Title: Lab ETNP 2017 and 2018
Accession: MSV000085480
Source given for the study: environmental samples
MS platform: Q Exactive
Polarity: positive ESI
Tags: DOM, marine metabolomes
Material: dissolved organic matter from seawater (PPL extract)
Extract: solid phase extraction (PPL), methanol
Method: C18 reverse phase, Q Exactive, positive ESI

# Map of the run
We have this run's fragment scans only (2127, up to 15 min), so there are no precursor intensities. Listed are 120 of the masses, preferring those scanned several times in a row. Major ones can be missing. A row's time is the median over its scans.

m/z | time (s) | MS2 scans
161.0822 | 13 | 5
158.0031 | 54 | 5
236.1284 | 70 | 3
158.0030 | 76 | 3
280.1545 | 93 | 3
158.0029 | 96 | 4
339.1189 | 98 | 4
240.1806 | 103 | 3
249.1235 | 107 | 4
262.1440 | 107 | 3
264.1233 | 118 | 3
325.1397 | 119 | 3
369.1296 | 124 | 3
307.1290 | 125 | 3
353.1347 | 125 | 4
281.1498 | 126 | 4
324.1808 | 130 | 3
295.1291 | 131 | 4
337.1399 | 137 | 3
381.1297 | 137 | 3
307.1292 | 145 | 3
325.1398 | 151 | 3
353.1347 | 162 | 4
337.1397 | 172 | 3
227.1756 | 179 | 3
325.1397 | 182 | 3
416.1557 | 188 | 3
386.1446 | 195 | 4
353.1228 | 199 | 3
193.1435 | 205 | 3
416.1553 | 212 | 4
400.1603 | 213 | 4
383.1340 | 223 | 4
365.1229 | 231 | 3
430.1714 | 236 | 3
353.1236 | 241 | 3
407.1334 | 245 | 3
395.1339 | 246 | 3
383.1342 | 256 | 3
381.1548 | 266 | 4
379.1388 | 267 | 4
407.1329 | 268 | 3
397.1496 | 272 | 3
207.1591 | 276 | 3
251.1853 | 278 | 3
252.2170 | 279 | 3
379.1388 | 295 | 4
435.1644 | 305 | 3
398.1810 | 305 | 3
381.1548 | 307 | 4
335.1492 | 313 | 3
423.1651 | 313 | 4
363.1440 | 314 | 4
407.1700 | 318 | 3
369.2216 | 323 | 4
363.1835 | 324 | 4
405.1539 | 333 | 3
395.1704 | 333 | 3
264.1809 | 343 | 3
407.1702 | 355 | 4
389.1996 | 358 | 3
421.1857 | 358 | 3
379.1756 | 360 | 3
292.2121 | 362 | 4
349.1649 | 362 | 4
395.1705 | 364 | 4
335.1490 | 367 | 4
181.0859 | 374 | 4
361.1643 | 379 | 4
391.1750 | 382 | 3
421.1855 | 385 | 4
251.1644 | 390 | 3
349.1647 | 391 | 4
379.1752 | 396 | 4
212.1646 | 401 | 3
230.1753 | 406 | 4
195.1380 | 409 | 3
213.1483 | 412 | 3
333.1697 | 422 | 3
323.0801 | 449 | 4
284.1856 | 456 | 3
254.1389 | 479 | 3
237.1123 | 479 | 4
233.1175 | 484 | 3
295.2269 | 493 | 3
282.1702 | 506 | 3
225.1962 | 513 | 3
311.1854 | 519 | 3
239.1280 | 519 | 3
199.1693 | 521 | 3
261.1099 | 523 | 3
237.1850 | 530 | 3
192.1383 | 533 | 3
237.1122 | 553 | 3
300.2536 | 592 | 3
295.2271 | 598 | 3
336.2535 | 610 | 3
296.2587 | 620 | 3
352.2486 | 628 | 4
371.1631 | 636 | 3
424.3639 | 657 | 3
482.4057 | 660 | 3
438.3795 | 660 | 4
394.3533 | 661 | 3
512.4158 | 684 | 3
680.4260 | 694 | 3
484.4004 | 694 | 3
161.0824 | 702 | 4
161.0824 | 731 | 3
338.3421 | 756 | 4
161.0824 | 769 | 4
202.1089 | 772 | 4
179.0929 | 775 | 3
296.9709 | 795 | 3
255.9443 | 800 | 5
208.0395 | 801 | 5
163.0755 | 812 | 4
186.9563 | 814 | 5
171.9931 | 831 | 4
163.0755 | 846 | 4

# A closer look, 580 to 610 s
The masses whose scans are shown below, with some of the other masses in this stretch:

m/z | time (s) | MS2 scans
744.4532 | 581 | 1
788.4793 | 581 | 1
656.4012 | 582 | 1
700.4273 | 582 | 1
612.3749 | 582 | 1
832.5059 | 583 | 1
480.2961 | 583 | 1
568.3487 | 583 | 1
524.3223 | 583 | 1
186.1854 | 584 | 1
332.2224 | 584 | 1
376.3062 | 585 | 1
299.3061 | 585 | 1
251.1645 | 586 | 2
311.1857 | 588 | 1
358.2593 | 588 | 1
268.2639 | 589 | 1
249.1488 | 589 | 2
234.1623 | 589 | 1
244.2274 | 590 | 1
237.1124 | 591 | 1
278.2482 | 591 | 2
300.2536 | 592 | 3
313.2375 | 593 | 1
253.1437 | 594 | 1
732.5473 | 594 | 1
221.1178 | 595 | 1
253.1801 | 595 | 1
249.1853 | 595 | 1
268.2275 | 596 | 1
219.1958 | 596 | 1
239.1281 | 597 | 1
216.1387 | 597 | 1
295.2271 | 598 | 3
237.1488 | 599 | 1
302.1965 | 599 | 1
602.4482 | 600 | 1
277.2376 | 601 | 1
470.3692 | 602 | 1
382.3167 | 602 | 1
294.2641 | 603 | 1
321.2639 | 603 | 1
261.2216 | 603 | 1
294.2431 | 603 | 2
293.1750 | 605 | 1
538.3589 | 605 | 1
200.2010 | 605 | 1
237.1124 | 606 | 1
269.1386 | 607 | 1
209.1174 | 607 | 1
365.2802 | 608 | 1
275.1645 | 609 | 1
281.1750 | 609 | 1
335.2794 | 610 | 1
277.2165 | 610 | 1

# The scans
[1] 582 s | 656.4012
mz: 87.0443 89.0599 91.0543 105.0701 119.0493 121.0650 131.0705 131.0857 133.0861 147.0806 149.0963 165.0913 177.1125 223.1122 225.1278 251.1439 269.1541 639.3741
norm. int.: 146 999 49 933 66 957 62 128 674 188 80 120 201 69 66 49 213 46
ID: Ion C34H58NO11+, likely [M+NH4]+ of C34H54O11; structure open. Confidence 0.97.
Candidates for C34H54O11 [M+NH4]+, with the chance of each: CC(c1ccccc1)c1ccc(OCCOCCOCCOCCOCCOCCOCCOCCOCCOCCO)cc1 (in silico), p=8%; CC(c1ccccc1)c1ccccc1OCCOCCOCCOCCOCCOCCOCCOCCOCCOCCO (in silico), p=3%; none of these, p=89%
Fragment ions: 639.3741 C34H55O11+ (loss of NH3); 269.1541 C18H21O2+; 251.1439 C18H19O+; 225.1278 C16H17O+; 223.1122 C16H15O+; 177.1125 C8H17O4+; 165.0913 C10H13O2+; 149.0963 C10H13O+; 147.0806 C10H11O+; 133.0861 C6H13O3+; 131.0857 C10H11+; 131.0705 C6H11O3+; 121.0650 C8H9O+; 119.0493 C8H7O+; 105.0701 C8H9+; 91.0543 C7H7+; 89.0599 C4H9O2+; 87.0443 C4H7O2+

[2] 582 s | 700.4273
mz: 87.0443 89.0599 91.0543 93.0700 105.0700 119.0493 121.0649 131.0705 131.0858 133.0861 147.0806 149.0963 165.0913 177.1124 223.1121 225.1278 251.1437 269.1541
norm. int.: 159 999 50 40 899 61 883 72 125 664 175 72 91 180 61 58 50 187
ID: Ion C36H62NO12+, likely [M+NH4]+ of C36H58O12; structure open. Confidence 0.96.
Fragment ions: 269.1541 C18H21O2+; 251.1437 C18H19O+; 225.1278 C16H17O+; 223.1121 C16H15O+; 177.1124 C8H17O4+; 165.0913 C10H13O2+; 149.0963 C10H13O+; 147.0806 C10H11O+; 133.0861 C6H13O3+; 131.0858 C10H11+; 131.0705 C6H11O3+; 121.0649 C8H9O+; 119.0493 C8H7O+; 105.0700 C8H9+; 93.0700 C7H9+; 91.0543 C7H7+; 89.0599 C4H9O2+; 87.0443 C4H7O2+

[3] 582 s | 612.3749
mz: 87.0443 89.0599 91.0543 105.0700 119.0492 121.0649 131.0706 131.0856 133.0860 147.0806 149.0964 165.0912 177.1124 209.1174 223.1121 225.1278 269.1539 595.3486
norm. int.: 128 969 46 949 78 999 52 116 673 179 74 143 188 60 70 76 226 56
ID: Ion C32H54NO10+, likely [M+NH4]+ of C32H50O10; structure open. Confidence 0.90.
Candidates for C32H50O10 [M+NH4]+, with the chance of each: CC(c1ccccc1)c1ccc(OCCOCCOCCOCCOCCOCCOCCOCCOCCO)cc1 (in silico), p=9%; OCCOCCOCCOCCOCCOCCOCCOCCOCCOc1ccccc1CCc1ccccc1 (in silico), p=3%; none of these, p=88%
Fragment ions: 595.3486 C32H51O10+ (loss of NH3); 269.1539 C18H21O2+; 225.1278 C16H17O+; 223.1121 C16H15O+; 209.1174 C12H17O3+; 177.1124 C8H17O4+; 165.0912 C10H13O2+; 149.0964 C10H13O+; 147.0806 C10H11O+; 133.0860 C6H13O3+; 131.0856 C10H11+; 131.0706 C6H11O3+; 121.0649 C8H9O+; 119.0492 C8H7O+; 105.0700 C8H9+; 91.0543 C7H7+; 89.0599 C4H9O2+; 87.0443 C4H7O2+

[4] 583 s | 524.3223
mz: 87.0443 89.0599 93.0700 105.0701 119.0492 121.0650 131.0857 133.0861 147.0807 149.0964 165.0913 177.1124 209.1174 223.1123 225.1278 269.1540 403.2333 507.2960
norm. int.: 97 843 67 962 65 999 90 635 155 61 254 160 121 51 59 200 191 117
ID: Ion formula probably C28H46NO8+. Confidence 0.57.
Fragment ions: 507.2960 C28H43O8+ (loss of NH3); 403.2333 C20H35O8+; 269.1540 C18H21O2+; 225.1278 C16H17O+; 223.1123 C16H15O+; 209.1174 C12H17O3+; 165.0913 C10H13O2+; 149.0964 C10H13O+; 147.0807 C10H11O+; 131.0857 C10H11+; 121.0650 C8H9O+; 119.0492 C8H7O+; 105.0701 C8H9+; 93.0700 C7H9+; 87.0443 C4H7O2+

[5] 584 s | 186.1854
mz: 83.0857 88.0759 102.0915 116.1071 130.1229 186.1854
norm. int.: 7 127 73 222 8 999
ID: The ion is C11H24NO+. Confidence 1.00.
Fragment ions: 186.1854 C11H24NO+ precursor; 116.1071 C6H14NO+ (loss of C5H10); 102.0915 C5H12NO+ (loss of C6H12); 88.0759 C4H10NO+ (loss of C7H14)

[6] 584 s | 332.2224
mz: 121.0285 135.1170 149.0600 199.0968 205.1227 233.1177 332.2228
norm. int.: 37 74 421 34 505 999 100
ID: The ion is C20H30NO3+. Confidence 0.99. Likely class: Organooxygen compounds.
Fragment ions: 332.2228 C20H30NO3+ precursor; 233.1177 C14H17O3+ (loss of C6H13N); 205.1227 C13H17O2+; 149.0600 C9H9O2+; 135.1170 C10H15+

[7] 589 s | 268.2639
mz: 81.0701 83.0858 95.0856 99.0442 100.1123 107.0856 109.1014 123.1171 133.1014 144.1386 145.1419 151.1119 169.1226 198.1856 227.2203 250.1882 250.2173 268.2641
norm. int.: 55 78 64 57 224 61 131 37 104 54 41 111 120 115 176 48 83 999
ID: Small ions: 144.1386 C8H18NO+, 123.1171 C9H15+, 109.1014 C8H13+, 100.1123 C6H14N+, 95.0856 C7H11+, 83.0858 C6H11+, 81.0701 C6H9+. Formula: undetermined. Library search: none.

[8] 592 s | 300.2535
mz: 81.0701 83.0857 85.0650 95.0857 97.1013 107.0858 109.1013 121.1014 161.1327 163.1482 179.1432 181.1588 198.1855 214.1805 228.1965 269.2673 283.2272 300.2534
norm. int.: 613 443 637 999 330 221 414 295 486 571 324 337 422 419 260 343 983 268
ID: The ion is C17H34NO3+. Confidence 1.00.
Fragment ions: 300.2534 C17H34NO3+ precursor; 283.2272 C17H31O3+ (loss of NH3); 228.1965 C13H26NO2+ (loss of C4H8O); 214.1805 C12H24NO2+ (loss of C5H10O); 198.1855 C12H24NO+; 181.1588 C12H21O+; 163.1482 C12H19+; 161.1327 C12H17+; 121.1014 C9H13+; 109.1013 C8H13+; 107.0858 C8H11+; 97.1013 C7H13+; 95.0857 C7H11+; 85.0650 C5H9O+; 83.0857 C6H11+; 81.0701 C6H9+

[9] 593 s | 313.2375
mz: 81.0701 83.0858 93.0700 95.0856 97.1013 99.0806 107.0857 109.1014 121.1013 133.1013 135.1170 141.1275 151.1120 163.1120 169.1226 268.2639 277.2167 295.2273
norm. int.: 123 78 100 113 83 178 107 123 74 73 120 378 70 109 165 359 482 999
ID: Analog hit: FA 18:2;O | [M+H]+ | delta +15.9949 | +O. 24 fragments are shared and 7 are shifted. Formula C18H32O4, [M+H]+. The formula is firmer than the structure.
Fragment ions: 295.2273 C18H31O3+ (loss of H2O); 277.2167 C18H29O2+ (loss of 2 H2O); 169.1226 C10H17O2+; 163.1120 C11H15O+; 151.1120 C10H15O+; 135.1170 C10H15+; 133.1013 C10H13+; 121.1013 C9H13+; 109.1014 C8H13+; 107.0857 C8H11+; 99.0806 C6H11O+; 97.1013 C7H13+; 95.0856 C7H11+; 93.0700 C7H9+; 83.0858 C6H11+; 81.0701 C6H9+

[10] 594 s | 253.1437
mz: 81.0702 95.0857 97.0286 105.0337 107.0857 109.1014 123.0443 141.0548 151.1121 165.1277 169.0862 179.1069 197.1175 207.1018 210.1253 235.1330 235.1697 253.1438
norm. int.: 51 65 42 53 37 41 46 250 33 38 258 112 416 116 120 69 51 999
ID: Ion C14H21O4+, likely [M+H]+ of C14H20O4; structure open. Confidence 0.95.
Fragment ions: 253.1438 C14H21O4+ precursor; 235.1330 C14H19O3+ (loss of H2O); 210.1253 C12H18O3+•; 207.1018 C12H15O3+ (loss of C2H6O); 197.1175 C11H17O3+ (loss of C3H4O); 179.1069 C11H15O2+ (loss of C3H6O2); 169.0862 C9H13O3+ (loss of C5H8O); 165.1277 C11H17O+ (loss of C3H4O3); 151.1121 C10H15O+; 141.0548 C7H9O3+; 123.0443 C7H7O2+; 109.1014 C8H13+; 107.0857 C8H11+; 105.0337 C7H5O+; 97.0286 C5H5O2+; 95.0857 C7H11+; 81.0702 C6H9+

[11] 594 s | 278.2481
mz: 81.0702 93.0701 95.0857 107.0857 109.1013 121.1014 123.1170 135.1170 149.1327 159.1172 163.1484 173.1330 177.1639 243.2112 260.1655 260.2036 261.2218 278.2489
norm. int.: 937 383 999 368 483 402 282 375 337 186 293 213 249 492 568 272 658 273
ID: The ion is C18H32NO+. Confidence 0.96.
Fragment ions: 278.2489 C18H32NO+ precursor; 261.2218 C18H29O+ (loss of NH3); 243.2112 C18H27+ (loss of H2O + NH3); 177.1639 C13H21+; 163.1484 C12H19+; 149.1327 C11H17+; 135.1170 C10H15+; 123.1170 C9H15+; 121.1014 C9H13+; 109.1013 C8H13+; 107.0857 C8H11+; 95.0857 C7H11+; 93.0701 C7H9+; 81.0702 C6H9+

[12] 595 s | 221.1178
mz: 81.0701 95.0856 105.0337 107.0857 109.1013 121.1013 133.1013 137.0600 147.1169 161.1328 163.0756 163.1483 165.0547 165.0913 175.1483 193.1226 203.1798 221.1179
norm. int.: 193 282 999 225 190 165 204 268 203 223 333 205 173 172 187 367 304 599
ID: The ion is C13H17O3+. Confidence 1.00.
Fragment ions: 221.1179 C13H17O3+ precursor; 193.1226 C12H17O2+ (loss of CO); 165.0913 C10H13O2+ (loss of C3H4O); 165.0547 C9H9O3+ (loss of C4H8); 163.0756 C10H11O2+ (loss of C3H6O); 147.1169 C11H15+ (loss of C2H2O3); 137.0600 C8H9O2+ (loss of C5H8O); 133.1013 C10H13+ (loss of C3H4O3); 121.1013 C9H13+; 109.1013 C8H13+; 107.0857 C8H11+; 105.0337 C7H5O+; 95.0856 C7H11+; 81.0701 C6H9+

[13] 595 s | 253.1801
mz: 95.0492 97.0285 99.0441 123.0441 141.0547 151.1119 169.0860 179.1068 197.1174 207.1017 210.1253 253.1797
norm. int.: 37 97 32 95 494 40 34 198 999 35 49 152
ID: Ion C15H25O3+, likely [M+H]+ of C15H24O3; structure open. Confidence 0.93.
Candidates for C15H24O3 [M+H]+, with the chance of each: 5,7-ditert-butyl-8-oxabicyclo[3.2.1]octane-3,6-dione, CC(C)(C)C1C(=O)C2(C(C)(C)C)CC(=O)CC1O2, p=9%; CC(C)(C)CC(=O)C=CC=CC(=O)OC(C)(C)C (in silico), p=4%; none of these, p=87%
Fragment ions: 253.1797 C15H25O3+ precursor; 197.1174 C11H17O3+ (loss of C4H8); 179.1068 C11H15O2+ (loss of C4H10O); 141.0547 C7H9O3+; 123.0441 C7H7O2+; 97.0285 C5H5O2+

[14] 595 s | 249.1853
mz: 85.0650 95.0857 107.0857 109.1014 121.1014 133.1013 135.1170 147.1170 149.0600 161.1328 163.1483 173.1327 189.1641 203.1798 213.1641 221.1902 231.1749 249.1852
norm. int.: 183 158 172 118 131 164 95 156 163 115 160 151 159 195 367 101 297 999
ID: The ion is C16H25O2+. Confidence 1.00.
Fragment ions: 249.1852 C16H25O2+ precursor; 231.1749 C16H23O+ (loss of H2O); 221.1902 C15H25O+ (loss of CO); 213.1641 C16H21+ (loss of 2 H2O); 203.1798 C15H23+ (loss of CH2O2); 189.1641 C14H21+ (loss of C2H4O2); 173.1327 C13H17+ (loss of C3H8O2); 163.1483 C12H19+ (loss of C4H6O2); 161.1328 C12H17+ (loss of C4H8O2); 149.0600 C9H9O2+; 147.1170 C11H15+; 135.1170 C10H15+; 133.1013 C10H13+; 121.1014 C9H13+; 109.1014 C8H13+; 107.0857 C8H11+; 95.0857 C7H11+; 85.0650 C5H9O+

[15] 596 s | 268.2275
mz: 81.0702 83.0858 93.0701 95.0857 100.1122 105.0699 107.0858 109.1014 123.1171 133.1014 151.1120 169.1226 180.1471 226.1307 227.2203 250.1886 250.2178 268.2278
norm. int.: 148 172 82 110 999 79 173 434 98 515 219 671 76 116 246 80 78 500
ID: The ion is C16H30NO2+. Confidence 0.99.
Fragment ions: 268.2278 C16H30NO2+ precursor; 250.2178 C16H28NO+ (loss of H2O); 169.1226 C10H17O2+ (loss of C6H13N); 151.1120 C10H15O+; 133.1014 C10H13+; 123.1171 C9H15+; 109.1014 C8H13+; 107.0858 C8H11+; 105.0699 C8H9+; 100.1122 C6H14N+; 95.0857 C7H11+; 93.0701 C7H9+; 83.0858 C6H11+; 81.0702 C6H9+

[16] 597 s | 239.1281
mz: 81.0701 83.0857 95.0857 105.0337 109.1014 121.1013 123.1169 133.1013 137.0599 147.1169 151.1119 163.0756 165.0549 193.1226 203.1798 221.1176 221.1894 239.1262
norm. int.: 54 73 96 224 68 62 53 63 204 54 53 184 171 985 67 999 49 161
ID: The ion is C13H19O4+. Confidence 1.00.
Fragment ions: 239.1262 C13H19O4+ precursor; 221.1176 C13H17O3+ (loss of H2O); 193.1226 C12H17O2+ (loss of CH2O2); 165.0549 C9H9O3+ (loss of C4H10O); 163.0756 C10H11O2+ (loss of C3H8O2); 151.1119 C10H15O+ (loss of C3H4O3); 147.1169 C11H15+ (loss of C2H4O4); 137.0599 C8H9O2+; 133.1013 C10H13+; 123.1169 C9H15+; 121.1013 C9H13+; 109.1014 C8H13+; 105.0337 C7H5O+; 95.0857 C7H11+; 83.0857 C6H11+; 81.0701 C6H9+

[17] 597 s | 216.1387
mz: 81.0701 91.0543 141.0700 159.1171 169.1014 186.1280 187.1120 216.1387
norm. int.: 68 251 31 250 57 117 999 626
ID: Ion C14H18NO+, likely [M+H]+ of C14H17NO; structure open. Confidence 0.88.
Fragment ions: 216.1387 C14H18NO+ precursor; 187.1120 C13H15O+ (loss of CH3N); 186.1280 C13H16N+ (loss of CH2O); 169.1014 C13H13+ (loss of CH5NO); 159.1171 C12H15+ (loss of C2H3NO); 91.0543 C7H7+; 81.0701 C6H9+

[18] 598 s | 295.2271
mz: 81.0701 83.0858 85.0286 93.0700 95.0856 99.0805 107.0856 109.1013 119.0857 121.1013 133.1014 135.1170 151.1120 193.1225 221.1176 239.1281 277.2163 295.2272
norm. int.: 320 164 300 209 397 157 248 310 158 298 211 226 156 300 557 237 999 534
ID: The ion is C18H31O3+. Confidence 1.00.
Fragment ions: 295.2272 C18H31O3+ precursor; 277.2163 C18H29O2+ (loss of H2O); 193.1225 C12H17O2+; 151.1120 C10H15O+; 135.1170 C10H15+; 133.1014 C10H13+; 121.1013 C9H13+; 119.0857 C9H11+; 109.1013 C8H13+; 107.0856 C8H11+; 99.0805 C6H11O+; 95.0856 C7H11+; 93.0700 C7H9+; 85.0286 C4H5O2+; 83.0858 C6H11+; 81.0701 C6H9+

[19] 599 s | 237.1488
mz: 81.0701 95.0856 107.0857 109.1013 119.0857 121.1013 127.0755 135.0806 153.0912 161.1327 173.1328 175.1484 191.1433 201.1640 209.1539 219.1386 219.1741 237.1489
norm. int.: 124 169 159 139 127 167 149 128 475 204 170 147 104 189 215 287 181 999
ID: The ion is C14H21O3+. Confidence 1.00.
Fragment ions: 237.1489 C14H21O3+ precursor; 219.1386 C14H19O2+ (loss of H2O); 209.1539 C13H21O2+ (loss of CO); 191.1433 C13H19O+ (loss of CH2O2); 175.1484 C13H19+ (loss of CH2O3); 173.1328 C13H17+ (loss of CH2O2 + H2O); 161.1327 C12H17+ (loss of C2H4O3); 153.0912 C9H13O2+ (loss of C5H8O); 135.0806 C9H11O+; 127.0755 C7H11O2+; 121.1013 C9H13+; 119.0857 C9H11+; 109.1013 C8H13+; 107.0857 C8H11+; 95.0856 C7H11+; 81.0701 C6H9+

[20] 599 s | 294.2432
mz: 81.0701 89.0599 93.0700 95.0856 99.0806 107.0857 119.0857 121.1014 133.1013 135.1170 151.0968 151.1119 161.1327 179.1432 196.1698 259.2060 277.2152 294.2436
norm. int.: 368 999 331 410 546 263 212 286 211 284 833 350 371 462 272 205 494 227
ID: The ion is C18H32NO2+. Confidence 0.91.
Fragment ions: 294.2436 C18H32NO2+ precursor; 259.2060 C18H27O+ (loss of H2O + NH3); 196.1698 C12H22NO+ (loss of C6H10O); 179.1432 C12H19O+; 161.1327 C12H17+; 151.1119 C10H15O+; 135.1170 C10H15+; 133.1013 C10H13+; 121.1014 C9H13+; 119.0857 C9H11+; 107.0857 C8H11+; 99.0806 C6H11O+; 95.0856 C7H11+; 93.0700 C7H9+; 81.0701 C6H9+

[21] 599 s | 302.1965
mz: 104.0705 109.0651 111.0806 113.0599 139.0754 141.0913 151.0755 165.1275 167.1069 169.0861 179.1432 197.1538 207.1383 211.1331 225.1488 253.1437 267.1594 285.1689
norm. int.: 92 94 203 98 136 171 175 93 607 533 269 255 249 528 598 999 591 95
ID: The ion is C15H28NO5+. Confidence 1.00.
Fragment ions: 267.1594 C15H23O4+ (loss of H2O + NH3); 253.1437 C14H21O4+; 225.1488 C13H21O3+ (loss of C2H7NO2); 211.1331 C12H19O3+ (loss of C3H9NO2); 207.1383 C13H19O2+; 197.1538 C12H21O2+; 179.1432 C12H19O+; 169.0861 C9H13O3+; 167.1069 C10H15O2+; 165.1275 C11H17O+; 151.0755 C9H11O2+; 141.0913 C8H13O2+; 139.0754 C8H11O2+; 113.0599 C6H9O2+; 111.0806 C7H11O+; 109.0651 C7H9O+

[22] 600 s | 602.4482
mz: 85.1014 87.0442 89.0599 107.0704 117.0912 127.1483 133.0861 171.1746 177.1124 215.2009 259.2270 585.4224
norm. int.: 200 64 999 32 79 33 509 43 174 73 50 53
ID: Level 3: related to the [M+NH4]+ ion of Polidocanol, CCCCCCCCCCCCOCCOCCOCCOCCOCCOCCOCCOCCOCCO, with +O -CH2 (+1.9793 Da). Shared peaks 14, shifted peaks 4. Likely C29H60O11, observed as [M+NH4]+. The formula is firmer than the structure.
Fragment ions: 585.4224 C29H61O11+ (loss of NH3); 259.2270 C15H31O3+; 215.2009 C13H27O2+; 177.1124 C8H17O4+; 171.1746 C11H23O+; 133.0861 C6H13O3+; 127.1483 C9H19+; 117.0912 C6H13O2+; 107.0704 C4H11O3+; 89.0599 C4H9O2+; 87.0442 C4H7O2+; 85.1014 C6H13+

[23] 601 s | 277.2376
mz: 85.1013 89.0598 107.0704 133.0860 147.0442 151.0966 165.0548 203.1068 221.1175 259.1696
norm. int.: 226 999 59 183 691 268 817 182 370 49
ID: [M+H]+ of C15H32O4; best candidate, uncertain: 2-[2-(2-nonoxyethoxy)ethoxy]ethanol, CCCCCCCCCOCCOCCOCCO.

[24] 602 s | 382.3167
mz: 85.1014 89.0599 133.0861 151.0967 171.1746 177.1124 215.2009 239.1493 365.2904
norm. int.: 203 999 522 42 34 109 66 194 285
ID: Ion C19H44NO6+, likely [M+NH4]+ of C19H40O6; structure open. Confidence 1.00.
Fragment ions: 365.2904 C19H41O6+ (loss of NH3); 239.1493 C10H23O6+; 177.1124 C8H17O4+; 151.0967 C6H15O4+; 133.0861 C6H13O3+; 89.0599 C4H9O2+; 85.1014 C6H13+

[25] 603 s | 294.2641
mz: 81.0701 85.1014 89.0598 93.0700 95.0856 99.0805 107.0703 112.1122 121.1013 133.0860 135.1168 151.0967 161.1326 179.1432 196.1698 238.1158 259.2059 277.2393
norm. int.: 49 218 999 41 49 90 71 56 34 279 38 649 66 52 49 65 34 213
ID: Elutes with scan 23, and the two masses fit one molecule, C15H32O4, as [M+H]+ there and [M+NH4]+ here. The ion is then C15H36NO4+.
Candidates for C15H32O4 [M+NH4]+, with the chance of each: 2-[2-(2-nonoxyethoxy)ethoxy]ethanol, CCCCCCCCCOCCOCCOCCO, p=45%; 2-[2-[2-(7-methyloctoxy)ethoxy]ethoxy]ethanol, CC(C)CCCCCCOCCOCCOCCO, p=4%; none of these, p=51%
Fragment ions: 196.1698 C12H22NO+; 161.1326 C12H17+; 151.0967 C6H15O4+; 107.0703 C4H11O3+; 99.0805 C6H11O+; 95.0856 C7H11+; 93.0700 C7H9+; 85.1014 C6H13+; 81.0701 C6H9+

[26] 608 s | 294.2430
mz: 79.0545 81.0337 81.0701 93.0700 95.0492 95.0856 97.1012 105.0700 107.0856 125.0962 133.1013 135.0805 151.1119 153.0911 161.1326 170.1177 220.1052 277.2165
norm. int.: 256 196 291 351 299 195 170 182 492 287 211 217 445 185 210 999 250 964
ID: The ion is C18H32NO2+. Confidence 0.98.
Fragment ions: 277.2165 C18H29O2+ (loss of NH3); 170.1177 C9H16NO2+; 161.1326 C12H17+; 153.0911 C9H13O2+; 151.1119 C10H15O+; 135.0805 C9H11O+; 133.1013 C10H13+; 125.0962 C8H13O+; 107.0856 C8H11+; 105.0700 C8H9+; 97.1012 C7H13+; 95.0856 C7H11+; 95.0492 C6H7O+; 93.0700 C7H9+; 81.0701 C6H9+; 81.0337 C5H5O+; 79.0545 C6H7+

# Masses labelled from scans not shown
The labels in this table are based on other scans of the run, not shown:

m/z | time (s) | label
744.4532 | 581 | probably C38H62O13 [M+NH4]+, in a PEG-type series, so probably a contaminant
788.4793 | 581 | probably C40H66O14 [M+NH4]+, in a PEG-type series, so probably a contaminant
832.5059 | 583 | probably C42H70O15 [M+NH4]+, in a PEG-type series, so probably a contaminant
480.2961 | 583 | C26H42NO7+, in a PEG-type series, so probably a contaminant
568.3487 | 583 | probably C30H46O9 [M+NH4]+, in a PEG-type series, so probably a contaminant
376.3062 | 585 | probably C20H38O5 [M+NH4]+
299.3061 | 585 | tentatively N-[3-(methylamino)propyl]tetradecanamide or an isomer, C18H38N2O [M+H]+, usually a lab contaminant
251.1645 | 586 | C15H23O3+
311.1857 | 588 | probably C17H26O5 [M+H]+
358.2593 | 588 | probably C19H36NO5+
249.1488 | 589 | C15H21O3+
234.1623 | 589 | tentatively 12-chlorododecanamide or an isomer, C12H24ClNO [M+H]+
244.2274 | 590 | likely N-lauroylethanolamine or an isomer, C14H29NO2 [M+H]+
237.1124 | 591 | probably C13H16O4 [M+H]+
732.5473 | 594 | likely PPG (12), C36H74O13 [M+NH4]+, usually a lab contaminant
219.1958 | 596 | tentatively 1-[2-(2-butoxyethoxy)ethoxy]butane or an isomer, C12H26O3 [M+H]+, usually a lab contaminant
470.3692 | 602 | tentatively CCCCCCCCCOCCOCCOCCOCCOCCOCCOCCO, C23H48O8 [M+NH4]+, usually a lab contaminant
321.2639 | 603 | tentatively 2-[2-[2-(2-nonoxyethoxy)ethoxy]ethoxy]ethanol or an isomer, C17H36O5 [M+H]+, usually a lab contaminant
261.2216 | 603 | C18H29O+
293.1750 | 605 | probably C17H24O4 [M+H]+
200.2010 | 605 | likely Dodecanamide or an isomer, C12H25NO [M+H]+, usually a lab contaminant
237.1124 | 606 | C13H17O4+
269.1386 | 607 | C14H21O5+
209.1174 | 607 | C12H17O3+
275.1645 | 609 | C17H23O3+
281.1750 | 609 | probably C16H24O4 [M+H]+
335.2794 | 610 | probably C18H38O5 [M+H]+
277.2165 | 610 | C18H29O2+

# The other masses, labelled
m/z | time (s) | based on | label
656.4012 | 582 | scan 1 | probably C34H54O11 [M+NH4]+, in a PEG-type series, so probably a contaminant
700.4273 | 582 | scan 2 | probably C36H58O12 [M+NH4]+, in a PEG-type series, so probably a contaminant
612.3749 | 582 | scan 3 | probably C32H50O10 [M+NH4]+, in a PEG-type series, so probably a contaminant
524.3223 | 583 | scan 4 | tentatively C28H46NO8+, in a PEG-type series, so probably a contaminant
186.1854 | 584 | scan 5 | C11H24NO+
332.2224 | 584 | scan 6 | C20H30NO3+
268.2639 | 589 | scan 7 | unknown
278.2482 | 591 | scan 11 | C18H32NO+
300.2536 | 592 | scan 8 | C17H34NO3+
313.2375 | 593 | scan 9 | probably C18H32O4 [M+H]+
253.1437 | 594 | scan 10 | probably C14H20O4 [M+H]+
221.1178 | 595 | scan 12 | C13H17O3+
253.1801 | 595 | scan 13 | probably C15H24O3 [M+H]+
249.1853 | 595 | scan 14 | C16H25O2+
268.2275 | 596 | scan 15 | C16H30NO2+
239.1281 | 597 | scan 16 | C13H19O4+
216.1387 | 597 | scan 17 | probably C14H17NO [M+H]+
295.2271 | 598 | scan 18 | C18H31O3+
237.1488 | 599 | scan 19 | C14H21O3+
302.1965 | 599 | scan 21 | C15H28NO5+
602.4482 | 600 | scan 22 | probably C29H60O11 [M+NH4]+
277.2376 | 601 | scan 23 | tentatively 2-[2-(2-nonoxyethoxy)ethoxy]ethanol, C15H32O4 [M+H]+, usually a lab contaminant
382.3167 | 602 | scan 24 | probably C19H40O6 [M+NH4]+, in a PEG-type series, so probably a contaminant
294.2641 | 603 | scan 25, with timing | probably [M+NH4]+ of the molecule that gives 277.2376 (tentatively 2-[2-(2-nonoxyethoxy)ethoxy]ethanol), usually a lab contaminant
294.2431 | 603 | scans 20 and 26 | C18H32NO2+
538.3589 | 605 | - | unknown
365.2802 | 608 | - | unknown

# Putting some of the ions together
- At 601 s, 2 masses probably come from one molecule, tentatively 2-[2-(2-nonoxyethoxy)ethoxy]ethanol (C15H32O4), usually a lab contaminant: 277.2376 [M+H]+ and 294.2641 [M+NH4]+.